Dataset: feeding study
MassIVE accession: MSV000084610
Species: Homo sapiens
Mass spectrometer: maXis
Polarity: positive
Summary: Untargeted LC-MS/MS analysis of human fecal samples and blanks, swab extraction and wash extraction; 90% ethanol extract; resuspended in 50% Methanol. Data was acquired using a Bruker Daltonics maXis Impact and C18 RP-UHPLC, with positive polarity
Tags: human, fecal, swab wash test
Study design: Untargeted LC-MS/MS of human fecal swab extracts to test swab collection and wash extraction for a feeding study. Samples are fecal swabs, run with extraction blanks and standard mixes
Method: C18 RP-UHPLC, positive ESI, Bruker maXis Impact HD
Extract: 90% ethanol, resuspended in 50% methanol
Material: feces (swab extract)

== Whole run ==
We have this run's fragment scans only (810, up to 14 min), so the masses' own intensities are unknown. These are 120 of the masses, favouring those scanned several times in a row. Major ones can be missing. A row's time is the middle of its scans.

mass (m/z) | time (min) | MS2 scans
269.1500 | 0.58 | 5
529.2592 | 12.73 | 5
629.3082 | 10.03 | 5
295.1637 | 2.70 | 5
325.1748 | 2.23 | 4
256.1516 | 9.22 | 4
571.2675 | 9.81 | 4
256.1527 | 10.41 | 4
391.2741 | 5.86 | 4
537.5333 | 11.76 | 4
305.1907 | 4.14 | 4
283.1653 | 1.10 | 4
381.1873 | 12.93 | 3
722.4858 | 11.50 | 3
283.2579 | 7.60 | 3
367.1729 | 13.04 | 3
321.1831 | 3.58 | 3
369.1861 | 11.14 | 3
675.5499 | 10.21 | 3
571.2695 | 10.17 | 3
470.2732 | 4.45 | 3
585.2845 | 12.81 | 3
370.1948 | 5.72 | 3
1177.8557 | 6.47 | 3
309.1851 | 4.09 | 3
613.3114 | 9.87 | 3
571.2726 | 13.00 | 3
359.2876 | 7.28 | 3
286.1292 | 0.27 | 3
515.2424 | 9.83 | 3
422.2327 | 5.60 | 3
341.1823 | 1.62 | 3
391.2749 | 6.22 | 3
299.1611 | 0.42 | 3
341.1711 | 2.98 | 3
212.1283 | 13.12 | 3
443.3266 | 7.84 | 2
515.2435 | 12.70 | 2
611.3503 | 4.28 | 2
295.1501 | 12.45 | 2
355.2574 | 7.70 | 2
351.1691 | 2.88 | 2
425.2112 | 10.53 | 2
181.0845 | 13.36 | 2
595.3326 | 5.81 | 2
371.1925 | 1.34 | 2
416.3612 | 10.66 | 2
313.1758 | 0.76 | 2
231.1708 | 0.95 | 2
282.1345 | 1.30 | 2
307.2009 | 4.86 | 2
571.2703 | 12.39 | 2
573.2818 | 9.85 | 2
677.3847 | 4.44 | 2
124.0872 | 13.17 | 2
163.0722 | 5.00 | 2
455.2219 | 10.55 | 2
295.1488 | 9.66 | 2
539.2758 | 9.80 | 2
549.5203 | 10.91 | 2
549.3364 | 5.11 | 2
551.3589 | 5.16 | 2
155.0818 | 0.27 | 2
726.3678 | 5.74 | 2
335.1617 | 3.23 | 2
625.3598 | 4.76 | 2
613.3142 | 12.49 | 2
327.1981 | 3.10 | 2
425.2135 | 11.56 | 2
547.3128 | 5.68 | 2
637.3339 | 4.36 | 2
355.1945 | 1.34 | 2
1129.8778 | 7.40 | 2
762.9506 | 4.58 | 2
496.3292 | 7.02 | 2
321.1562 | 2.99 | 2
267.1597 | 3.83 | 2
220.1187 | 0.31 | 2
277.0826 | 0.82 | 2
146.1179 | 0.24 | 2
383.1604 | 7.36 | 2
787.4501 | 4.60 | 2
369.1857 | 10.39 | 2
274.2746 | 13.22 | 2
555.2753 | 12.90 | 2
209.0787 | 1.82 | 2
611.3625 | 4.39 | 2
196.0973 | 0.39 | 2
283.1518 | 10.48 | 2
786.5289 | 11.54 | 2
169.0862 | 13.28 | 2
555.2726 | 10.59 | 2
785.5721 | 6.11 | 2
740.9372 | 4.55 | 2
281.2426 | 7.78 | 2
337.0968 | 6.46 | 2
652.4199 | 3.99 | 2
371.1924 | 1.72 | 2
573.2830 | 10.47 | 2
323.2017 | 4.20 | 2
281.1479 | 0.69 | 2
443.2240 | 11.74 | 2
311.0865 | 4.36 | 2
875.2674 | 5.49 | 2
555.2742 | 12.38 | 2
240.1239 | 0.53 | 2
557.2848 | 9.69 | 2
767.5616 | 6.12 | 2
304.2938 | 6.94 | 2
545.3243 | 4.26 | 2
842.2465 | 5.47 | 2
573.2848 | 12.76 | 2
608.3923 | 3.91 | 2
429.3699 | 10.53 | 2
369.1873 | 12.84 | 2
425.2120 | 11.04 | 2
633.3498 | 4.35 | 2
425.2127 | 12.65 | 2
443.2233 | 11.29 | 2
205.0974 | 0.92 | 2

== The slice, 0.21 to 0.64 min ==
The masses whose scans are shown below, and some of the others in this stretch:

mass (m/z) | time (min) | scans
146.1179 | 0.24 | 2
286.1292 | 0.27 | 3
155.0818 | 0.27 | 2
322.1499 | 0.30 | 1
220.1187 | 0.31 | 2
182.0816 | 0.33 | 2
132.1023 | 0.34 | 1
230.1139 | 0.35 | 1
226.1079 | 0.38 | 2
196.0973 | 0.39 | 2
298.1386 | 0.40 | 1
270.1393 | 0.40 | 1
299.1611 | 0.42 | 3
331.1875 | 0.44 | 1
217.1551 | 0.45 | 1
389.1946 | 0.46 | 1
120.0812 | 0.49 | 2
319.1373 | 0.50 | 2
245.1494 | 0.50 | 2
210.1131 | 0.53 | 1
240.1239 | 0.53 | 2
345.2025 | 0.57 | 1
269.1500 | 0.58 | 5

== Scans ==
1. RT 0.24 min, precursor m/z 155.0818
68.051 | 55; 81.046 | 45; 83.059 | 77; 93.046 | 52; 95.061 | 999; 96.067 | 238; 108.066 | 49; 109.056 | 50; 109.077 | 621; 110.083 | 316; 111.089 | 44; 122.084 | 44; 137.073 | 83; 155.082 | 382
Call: C7H11N2O2+; most likely C7H10N2O2 as [M+H]+. No structure assigned. Confidence 0.83.
Chance of each structure for C7H10N2O2 [M+H]+:
0.15 3-(3-methylimidazol-4-yl)propanoic acid, Cn1cncc1CCC(=O)O
0.85 not listed
Peak assignments:
68.051 C4H6N+ (loss of C3H5NO2)
81.046 C4H5N2+ (loss of C3H6O2)
83.059 C4H7N2+ (loss of C3H4O2)
93.046 C5H5N2+ (loss of C2H6O2)
95.061 C5H7N2+ (loss of C2H4O2)
109.077 C6H9N2+ (loss of CH2O2)
155.082 C7H11N2O2+ precursor

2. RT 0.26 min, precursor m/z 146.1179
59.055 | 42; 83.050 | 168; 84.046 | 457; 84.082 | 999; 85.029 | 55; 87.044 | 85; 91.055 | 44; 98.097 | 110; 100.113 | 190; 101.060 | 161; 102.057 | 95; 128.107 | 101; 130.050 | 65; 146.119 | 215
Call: Composition C7H16NO2+; not identified further. Confidence 1.00.
Peak assignments:
83.050 C5H7O+
84.046 C4H6NO+
84.082 C5H10N+ (loss of C2H6O2)
87.044 C4H7O2+ (loss of C3H9N)
98.097 C6H12N+ (loss of CH4O2)
100.113 C6H14N+ (loss of CH2O2)
101.060 C5H9O2+ (loss of C2H7N)
128.107 C7H14NO+ (loss of H2O)
146.119 C7H16NO2+ precursor

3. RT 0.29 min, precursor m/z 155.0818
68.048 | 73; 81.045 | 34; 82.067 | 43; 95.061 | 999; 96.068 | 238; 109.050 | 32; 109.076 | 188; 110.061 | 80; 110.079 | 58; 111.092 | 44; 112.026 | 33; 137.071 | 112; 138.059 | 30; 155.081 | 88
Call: C7H11N2O2+; most likely C7H10N2O2 as [M+H]+. No structure assigned. Confidence 0.83.
Chance of each structure for C7H10N2O2 [M+H]+:
0.15 3-(3-methylimidazol-4-yl)propanoic acid, Cn1cncc1CCC(=O)O
0.85 not listed
Peak assignments:
68.048 C4H6N+ (loss of C3H5NO2)
95.061 C5H7N2+ (loss of C2H4O2)
109.076 C6H9N2+ (loss of CH2O2)
110.061 C6H8NO+ (loss of CH3NO)
111.092 C6H11N2+ (loss of CO2)
137.071 C7H9N2O+ (loss of H2O)
155.081 C7H11N2O2+ precursor

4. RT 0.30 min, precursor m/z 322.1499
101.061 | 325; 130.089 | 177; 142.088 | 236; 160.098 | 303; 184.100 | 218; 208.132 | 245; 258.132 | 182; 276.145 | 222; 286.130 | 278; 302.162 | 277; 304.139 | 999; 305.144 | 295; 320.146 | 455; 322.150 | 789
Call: Tentative composition C13H24NO8+. Confidence 0.80.
Chance of each structure for C13H23NO8 [M+H]+:
0.15 CC1OC(O)C(O)C(O)C1NC1C=C(CO)C(O)C(O)C1O
0.13 Salbostatin, OCC1=CC(NC2COC(CO)C(O)C2O)C(O)C(O)C1O
0.72 not listed
Peak assignments:
101.061 C5H9O2+
160.098 C7H14NO3+
208.132 C12H18NO2+
258.132 C12H20NO5+ (loss of CH2O2 + H2O)
276.145 C12H22NO6+ (loss of CH2O2)
286.130 C13H20NO6+ (loss of 2 H2O)
304.139 C13H22NO7+ (loss of H2O)

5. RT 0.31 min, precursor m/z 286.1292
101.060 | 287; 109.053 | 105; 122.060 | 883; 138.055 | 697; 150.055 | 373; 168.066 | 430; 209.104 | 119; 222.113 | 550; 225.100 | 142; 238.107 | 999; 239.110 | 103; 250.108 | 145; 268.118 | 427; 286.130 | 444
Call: Composition C13H20NO6+; not identified further. Confidence 0.90.
Peak assignments:
101.060 C5H9O2+
122.060 C7H8NO+
138.055 C7H8NO2+
150.055 C8H8NO2+
168.066 C8H10NO3+
222.113 C12H16NO3+ (loss of CH2O2 + H2O)
238.107 C12H16NO4+ (loss of CH4O2)
250.108 C13H16NO4+ (loss of 2 H2O)
268.118 C13H18NO5+ (loss of H2O)

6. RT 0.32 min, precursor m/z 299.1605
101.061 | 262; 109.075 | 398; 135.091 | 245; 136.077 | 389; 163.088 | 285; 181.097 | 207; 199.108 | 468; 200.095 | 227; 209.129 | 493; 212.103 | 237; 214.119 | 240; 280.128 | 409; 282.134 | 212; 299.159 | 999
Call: Precursor loses NH3 to 282.134.

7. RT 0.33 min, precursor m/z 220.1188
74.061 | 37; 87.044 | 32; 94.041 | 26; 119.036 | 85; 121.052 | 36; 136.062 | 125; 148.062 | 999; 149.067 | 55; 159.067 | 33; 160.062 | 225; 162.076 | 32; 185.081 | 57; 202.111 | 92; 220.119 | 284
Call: [M+H]+ of C10H13N5O; best candidate, uncertain: Zeatin, CC(=CCNc1nc[nH]c2ncnc1-2)CO. Confidence 0.56. Class: Imidazopyrimidines.
Chance of each structure for C10H13N5O [M+H]+:
0.56 Zeatin, CC(=CCNc1nc[nH]c2ncnc1-2)CO
0.09 3-ethyl-1-(7H-purin-6-yl)azetidin-3-ol, CCC1(O)CN(c2ncnc3nc[nH]c23)C1
0.35 not listed
Peak assignments:
119.036 C5H3N4+
136.062 C5H6N5+ (loss of C5H8O)
148.062 C6H6N5+ (loss of C4H8O)
160.062 C7H6N5+ (loss of C3H8O)
185.081 C10H9N4+ (loss of H2O + NH3)

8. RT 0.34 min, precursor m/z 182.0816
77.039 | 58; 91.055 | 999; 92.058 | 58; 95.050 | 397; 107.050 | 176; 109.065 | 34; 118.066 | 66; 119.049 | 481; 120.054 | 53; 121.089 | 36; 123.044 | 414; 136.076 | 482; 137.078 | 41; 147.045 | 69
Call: Neutral formula C9H11NO3 ([M+H]+); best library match Tyrosine, SMILES NC(Cc1ccc(O)cc1)C(=O)O. Regioisomers cannot be ruled out by MS2.
Peak assignments:
77.039 C6H5+ phenyl
91.055 C7H7+ benzyl/tropylium
95.050 C6H7O+ (*c1ccc(O)cc1)
107.050 C7H7O+ hydroxybenzyl
109.065 C7H9O+ (*Cc1ccc(O)cc1)
118.066 C8H8N+ (loss of CH2O2 + H2O)
119.049 C8H7O+ (loss of CH5NO2)
123.044 C7H7O2+ (loss of C2H5NO)
136.076 C8H10NO+ tyrosine immonium
147.045 C9H7O2+ (loss of H2O + NH3)

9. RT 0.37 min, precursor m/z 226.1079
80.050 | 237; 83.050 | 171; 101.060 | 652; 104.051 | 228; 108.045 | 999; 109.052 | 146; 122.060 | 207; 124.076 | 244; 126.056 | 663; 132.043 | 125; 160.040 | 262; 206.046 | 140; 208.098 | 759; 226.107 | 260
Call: C11H16NO4+; most likely C11H15NO4 as [M+H]+. No structure assigned. Confidence 0.77.
Peak assignments:
80.050 C5H6N+
83.050 C5H7O+
101.060 C5H9O2+
104.051 C7H6N+
108.045 C6H6NO+
122.060 C7H8NO+
124.076 C7H10NO+
126.056 C6H8NO2+
132.043 C8H6NO+
160.040 C9H6NO2+
208.098 C11H14NO3+ (loss of H2O)
226.107 C11H16NO4+ precursor

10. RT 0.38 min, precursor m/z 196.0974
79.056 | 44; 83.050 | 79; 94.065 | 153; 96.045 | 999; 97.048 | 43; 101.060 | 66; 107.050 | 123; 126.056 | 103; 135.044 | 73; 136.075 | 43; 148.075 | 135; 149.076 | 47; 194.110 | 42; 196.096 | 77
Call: Composition C10H14NO3+; not identified further. Confidence 0.99.
Peak assignments:
83.050 C5H7O+
94.065 C6H8N+
96.045 C5H6NO+
101.060 C5H9O2+ (loss of C5H5NO)
107.050 C7H7O+ (loss of C3H7NO2)
126.056 C6H8NO2+ (loss of C4H6O)
135.044 C8H7O2+ (loss of C2H7NO)
136.075 C8H10NO+ (loss of C2H4O2)
148.075 C9H10NO+ (loss of CH4O2)
196.096 C10H14NO3+ precursor

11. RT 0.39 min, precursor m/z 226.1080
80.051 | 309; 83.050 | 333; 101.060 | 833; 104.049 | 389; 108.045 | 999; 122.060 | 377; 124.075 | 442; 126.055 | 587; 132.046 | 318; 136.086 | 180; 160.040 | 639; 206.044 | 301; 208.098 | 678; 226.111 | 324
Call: C11H16NO4+; most likely C11H15NO4 as [M+H]+. No structure assigned. Confidence 0.77.
Peak assignments:
80.051 C5H6N+
83.050 C5H7O+
101.060 C5H9O2+
104.049 C7H6N+
108.045 C6H6NO+
122.060 C7H8NO+
124.075 C7H10NO+
126.055 C6H8NO2+
132.046 C8H6NO+
160.040 C9H6NO2+
208.098 C11H14NO3+ (loss of H2O)

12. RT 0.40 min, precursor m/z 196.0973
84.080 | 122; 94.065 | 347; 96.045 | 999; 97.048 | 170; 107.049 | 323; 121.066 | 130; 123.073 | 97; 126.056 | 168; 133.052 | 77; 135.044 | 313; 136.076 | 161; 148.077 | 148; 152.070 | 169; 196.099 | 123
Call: Composition C10H14NO3+; not identified further. Confidence 0.99.
Peak assignments:
84.080 C5H10N+
94.065 C6H8N+
96.045 C5H6NO+
107.049 C7H7O+ (loss of C3H7NO2)
121.066 C8H9O+ (loss of C2H5NO2)
126.056 C6H8NO2+ (loss of C4H6O)
135.044 C8H7O2+ (loss of C2H7NO)
136.076 C8H10NO+ (loss of C2H4O2)
148.077 C9H10NO+ (loss of CH4O2)
152.070 C8H10NO2+ (loss of C2H4O)
196.099 C10H14NO3+ precursor

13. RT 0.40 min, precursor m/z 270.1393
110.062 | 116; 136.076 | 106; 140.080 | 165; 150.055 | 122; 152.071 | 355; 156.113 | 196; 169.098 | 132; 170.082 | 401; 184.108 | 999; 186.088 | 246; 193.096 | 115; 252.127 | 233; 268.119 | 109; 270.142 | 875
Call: No annotation.

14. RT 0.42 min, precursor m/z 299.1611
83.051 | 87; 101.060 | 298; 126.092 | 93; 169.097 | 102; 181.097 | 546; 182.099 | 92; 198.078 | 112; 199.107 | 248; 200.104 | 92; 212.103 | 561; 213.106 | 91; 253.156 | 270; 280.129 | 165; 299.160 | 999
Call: Tentative composition C12H24N2NaO5+. Another ion of the same compound would help confirm this. Confidence 0.51.
Peak assignments:
83.051 C5H7O+
101.060 C5H9O2+
126.092 C7H12NO+
181.097 C9H13N2O2+
198.078 C9H12NO4+
299.160 C12H24N2NaO5+ precursor

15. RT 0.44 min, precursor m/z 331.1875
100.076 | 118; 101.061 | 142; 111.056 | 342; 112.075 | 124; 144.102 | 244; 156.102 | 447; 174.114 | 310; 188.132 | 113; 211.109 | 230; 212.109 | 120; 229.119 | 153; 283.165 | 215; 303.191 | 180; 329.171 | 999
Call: C15H27N2O6+; most likely C15H26N2O6 as [M+H]+. No structure assigned. Confidence 0.70.
Peak assignments:
100.076 C5H10NO+
101.061 C5H9O2+
111.056 C5H7N2O+
112.075 C6H10NO+
144.102 C7H14NO2+
156.102 C8H14NO2+
174.114 C8H16NO3+
211.109 C10H15N2O3+
212.109 C14H14NO+
229.119 C10H17N2O4+
283.165 C14H23N2O4+ (loss of CH4O2)
303.191 C14H27N2O5+ (loss of CO)

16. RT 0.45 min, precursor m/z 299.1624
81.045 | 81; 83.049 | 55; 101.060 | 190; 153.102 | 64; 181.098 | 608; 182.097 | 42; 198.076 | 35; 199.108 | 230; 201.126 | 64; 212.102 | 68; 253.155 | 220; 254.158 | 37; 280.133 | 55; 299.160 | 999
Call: Precursor loses CH2O2 to 253.155, C6H10O4 to 153.102. Small ions: 81.045 C4H5N2+. Candidate ion formulas, none certain: C14H23N2O5+, score 0.23.

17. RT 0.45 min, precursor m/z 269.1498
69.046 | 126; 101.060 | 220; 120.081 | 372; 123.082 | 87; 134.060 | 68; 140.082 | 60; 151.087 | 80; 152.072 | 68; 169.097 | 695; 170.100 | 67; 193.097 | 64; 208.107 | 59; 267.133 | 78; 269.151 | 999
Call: Tentative composition C13H21N2O4+. A better scan would help confirm this. Confidence 0.79.
Chance of each structure for C13H21N2O4 [M]+:
0.10 O=C(O)CCCCn1cc[n+](CCCCC(=O)O)c1 (in silico)
0.90 not listed
Peak assignments:
69.046 C3H5N2+
101.060 C5H9O2+
120.081 C8H10N+
134.060 C8H8NO+
151.087 C8H11N2O+
152.072 C8H10NO2+
169.097 C8H13N2O2+
193.097 C10H13N2O2+ (loss of C3H8O2)
269.151 C13H21N2O4+ precursor

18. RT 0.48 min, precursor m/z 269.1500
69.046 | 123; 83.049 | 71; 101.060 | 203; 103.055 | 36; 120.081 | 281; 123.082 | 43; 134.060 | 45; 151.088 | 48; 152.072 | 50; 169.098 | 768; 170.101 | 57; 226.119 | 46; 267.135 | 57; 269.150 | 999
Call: Tentative composition C13H21N2O4+. Confidence 0.81.
Chance of each structure for C13H21N2O4 [M]+:
0.14 O=C(O)CCCCn1cc[n+](CCCCC(=O)O)c1 (in silico)
0.86 not listed
Peak assignments:
69.046 C3H5N2+
83.049 C5H7O+
101.060 C5H9O2+
103.055 C8H7+
120.081 C8H10N+
134.060 C8H8NO+
151.088 C8H11N2O+
152.072 C8H10NO2+
169.098 C8H13N2O2+
269.150 C13H21N2O4+ precursor

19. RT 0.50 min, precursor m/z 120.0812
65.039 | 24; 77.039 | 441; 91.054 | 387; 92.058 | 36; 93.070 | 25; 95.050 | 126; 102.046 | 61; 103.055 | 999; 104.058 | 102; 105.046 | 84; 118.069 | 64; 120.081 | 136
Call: Composition C8H10N+; not identified further. Confidence 1.00.
Peak assignments:
77.039 C6H5+ (loss of C2H5N)
91.054 C7H7+ (loss of CH3N)
103.055 C8H7+ (loss of NH3)
120.081 C8H10N+ precursor

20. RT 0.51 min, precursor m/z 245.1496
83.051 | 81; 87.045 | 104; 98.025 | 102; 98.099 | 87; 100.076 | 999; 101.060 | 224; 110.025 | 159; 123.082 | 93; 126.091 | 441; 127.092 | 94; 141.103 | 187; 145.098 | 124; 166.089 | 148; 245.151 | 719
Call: Composition C11H21N2O4+; not identified further. Confidence 0.95.
Peak assignments:
87.045 C4H7O2+
100.076 C5H10NO+
101.060 C5H9O2+
110.025 C5H4NO2+
126.091 C7H12NO+
141.103 C7H13N2O+
145.098 C6H13N2O2+
245.151 C11H21N2O4+ precursor

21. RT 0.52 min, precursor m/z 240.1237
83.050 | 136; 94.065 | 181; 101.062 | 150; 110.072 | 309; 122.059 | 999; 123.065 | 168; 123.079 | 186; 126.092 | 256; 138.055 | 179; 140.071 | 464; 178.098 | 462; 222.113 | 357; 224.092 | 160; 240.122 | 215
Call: Tentative composition C12H18NO4+. Confidence 0.76.
Peak assignments:
83.050 C5H7O+
94.065 C6H8N+
122.059 C7H8NO+
126.092 C7H12NO+
138.055 C7H8NO2+
140.071 C7H10NO2+
222.113 C12H16NO3+ (loss of H2O)
224.092 C11H14NO4+ (loss of CH4)
240.122 C12H18NO4+ precursor

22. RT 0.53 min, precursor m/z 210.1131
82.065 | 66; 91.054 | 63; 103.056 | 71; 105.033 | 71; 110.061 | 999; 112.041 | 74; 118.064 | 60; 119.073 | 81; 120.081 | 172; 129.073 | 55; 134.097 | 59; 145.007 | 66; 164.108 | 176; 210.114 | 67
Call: C11H16NO3+; most likely C11H15NO3 as [M+H]+. No structure assigned. Confidence 0.82.
Peak assignments:
82.065 C5H8N+
91.054 C7H7+
103.056 C8H7+
105.033 C7H5O+
110.061 C6H8NO+
118.064 C8H8N+ (loss of C3H8O3)
120.081 C8H10N+ (loss of C3H6O3)
134.097 C9H12N+ (loss of C2H4O3)
164.108 C10H14NO+ (loss of CH2O2)
210.114 C11H16NO3+ precursor

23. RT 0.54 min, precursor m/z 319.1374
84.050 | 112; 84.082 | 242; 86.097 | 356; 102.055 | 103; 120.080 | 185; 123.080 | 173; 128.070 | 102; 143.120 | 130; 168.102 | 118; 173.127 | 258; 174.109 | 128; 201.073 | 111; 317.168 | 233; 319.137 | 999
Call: Small ions: 102.055 C4H8NO2+, 86.097 C5H12N+, 84.082 C5H10N+. Possible markers: 86.097 (leucine or isoleucine immonium), 84.082 (lysine or pipecolate immonium).

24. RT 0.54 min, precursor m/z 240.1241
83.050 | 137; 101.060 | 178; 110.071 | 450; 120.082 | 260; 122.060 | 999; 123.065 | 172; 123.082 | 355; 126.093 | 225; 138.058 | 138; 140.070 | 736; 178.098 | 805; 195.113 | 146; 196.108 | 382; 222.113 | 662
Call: Tentative composition C12H18NO4+. A better scan would help confirm this. Confidence 0.74.
Peak assignments:
83.050 C5H7O+
101.060 C5H9O2+
120.082 C8H10N+
122.060 C7H8NO+
126.093 C7H12NO+
140.070 C7H10NO2+
222.113 C12H16NO3+ (loss of H2O)

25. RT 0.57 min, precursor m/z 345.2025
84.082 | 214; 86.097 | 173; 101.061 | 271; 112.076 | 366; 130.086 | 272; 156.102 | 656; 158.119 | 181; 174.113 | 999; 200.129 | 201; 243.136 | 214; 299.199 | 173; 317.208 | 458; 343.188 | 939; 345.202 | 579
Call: Tentative composition C16H29N2O6+. Confidence 0.57.
Peak assignments:
84.082 C5H10N+
86.097 C5H12N+
101.061 C5H9O2+
112.076 C6H10NO+
130.086 C6H12NO2+
156.102 C8H14NO2+
158.119 C8H16NO2+
174.113 C8H16NO3+
200.129 C10H18NO3+
243.136 C11H19N2O4+
299.199 C15H27N2O4+ (loss of CH2O2)
317.208 C15H29N2O5+ (loss of CO)
345.202 C16H29N2O6+ precursor

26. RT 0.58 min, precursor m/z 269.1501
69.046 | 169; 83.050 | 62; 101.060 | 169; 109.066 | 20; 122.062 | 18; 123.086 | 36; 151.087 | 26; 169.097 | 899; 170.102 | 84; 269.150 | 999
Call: Tentative composition C13H21N2O4+. Confidence 0.81.
Chance of each structure for C13H21N2O4 [M]+:
0.14 O=C(O)CCCCn1cc[n+](CCCCC(=O)O)c1 (in silico)
0.86 not listed
Peak assignments:
69.046 C3H5N2+
83.050 C5H7O+
101.060 C5H9O2+
169.097 C8H13N2O2+
269.150 C13H21N2O4+ precursor

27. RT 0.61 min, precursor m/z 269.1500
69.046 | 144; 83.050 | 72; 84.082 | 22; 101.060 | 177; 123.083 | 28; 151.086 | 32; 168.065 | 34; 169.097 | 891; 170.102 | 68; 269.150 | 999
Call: Tentative composition C13H21N2O4+. Confidence 0.81.
Chance of each structure for C13H21N2O4 [M]+:
0.14 O=C(O)CCCCn1cc[n+](CCCCC(=O)O)c1 (in silico)
0.86 not listed
Peak assignments:
69.046 C3H5N2+
83.050 C5H7O+
101.060 C5H9O2+
169.097 C8H13N2O2+
269.150 C13H21N2O4+ precursor

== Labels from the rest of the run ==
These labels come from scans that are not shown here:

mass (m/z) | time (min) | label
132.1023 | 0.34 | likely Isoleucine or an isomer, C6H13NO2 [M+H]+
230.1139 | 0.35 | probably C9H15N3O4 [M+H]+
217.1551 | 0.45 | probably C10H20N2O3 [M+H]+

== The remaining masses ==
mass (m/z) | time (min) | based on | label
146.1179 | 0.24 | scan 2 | C7H16NO2+
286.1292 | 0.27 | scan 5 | C13H20NO6+
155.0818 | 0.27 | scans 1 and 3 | probably C7H10N2O2 [M+H]+
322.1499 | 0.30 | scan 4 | tentatively C13H24NO8+
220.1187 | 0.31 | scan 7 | tentatively Zeatin, C10H13N5O [M+H]+
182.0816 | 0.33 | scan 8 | putatively Tyrosine, C9H11NO3 [M+H]+
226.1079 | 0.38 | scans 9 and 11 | probably C11H15NO4 [M+H]+
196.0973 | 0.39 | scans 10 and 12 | C10H14NO3+
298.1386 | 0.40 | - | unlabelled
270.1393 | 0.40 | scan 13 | unlabelled
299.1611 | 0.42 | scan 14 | tentatively C12H24N2NaO5+
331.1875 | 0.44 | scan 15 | probably C15H26N2O6 [M+H]+
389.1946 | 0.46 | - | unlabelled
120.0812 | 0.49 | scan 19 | C8H10N+
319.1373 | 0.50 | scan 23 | unlabelled
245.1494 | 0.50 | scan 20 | C11H21N2O4+
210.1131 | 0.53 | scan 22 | probably C11H15NO3 [M+H]+
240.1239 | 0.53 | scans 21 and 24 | tentatively C12H18NO4+
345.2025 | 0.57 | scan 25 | tentatively C16H29N2O6+
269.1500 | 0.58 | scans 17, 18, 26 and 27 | tentatively C13H21N2O4+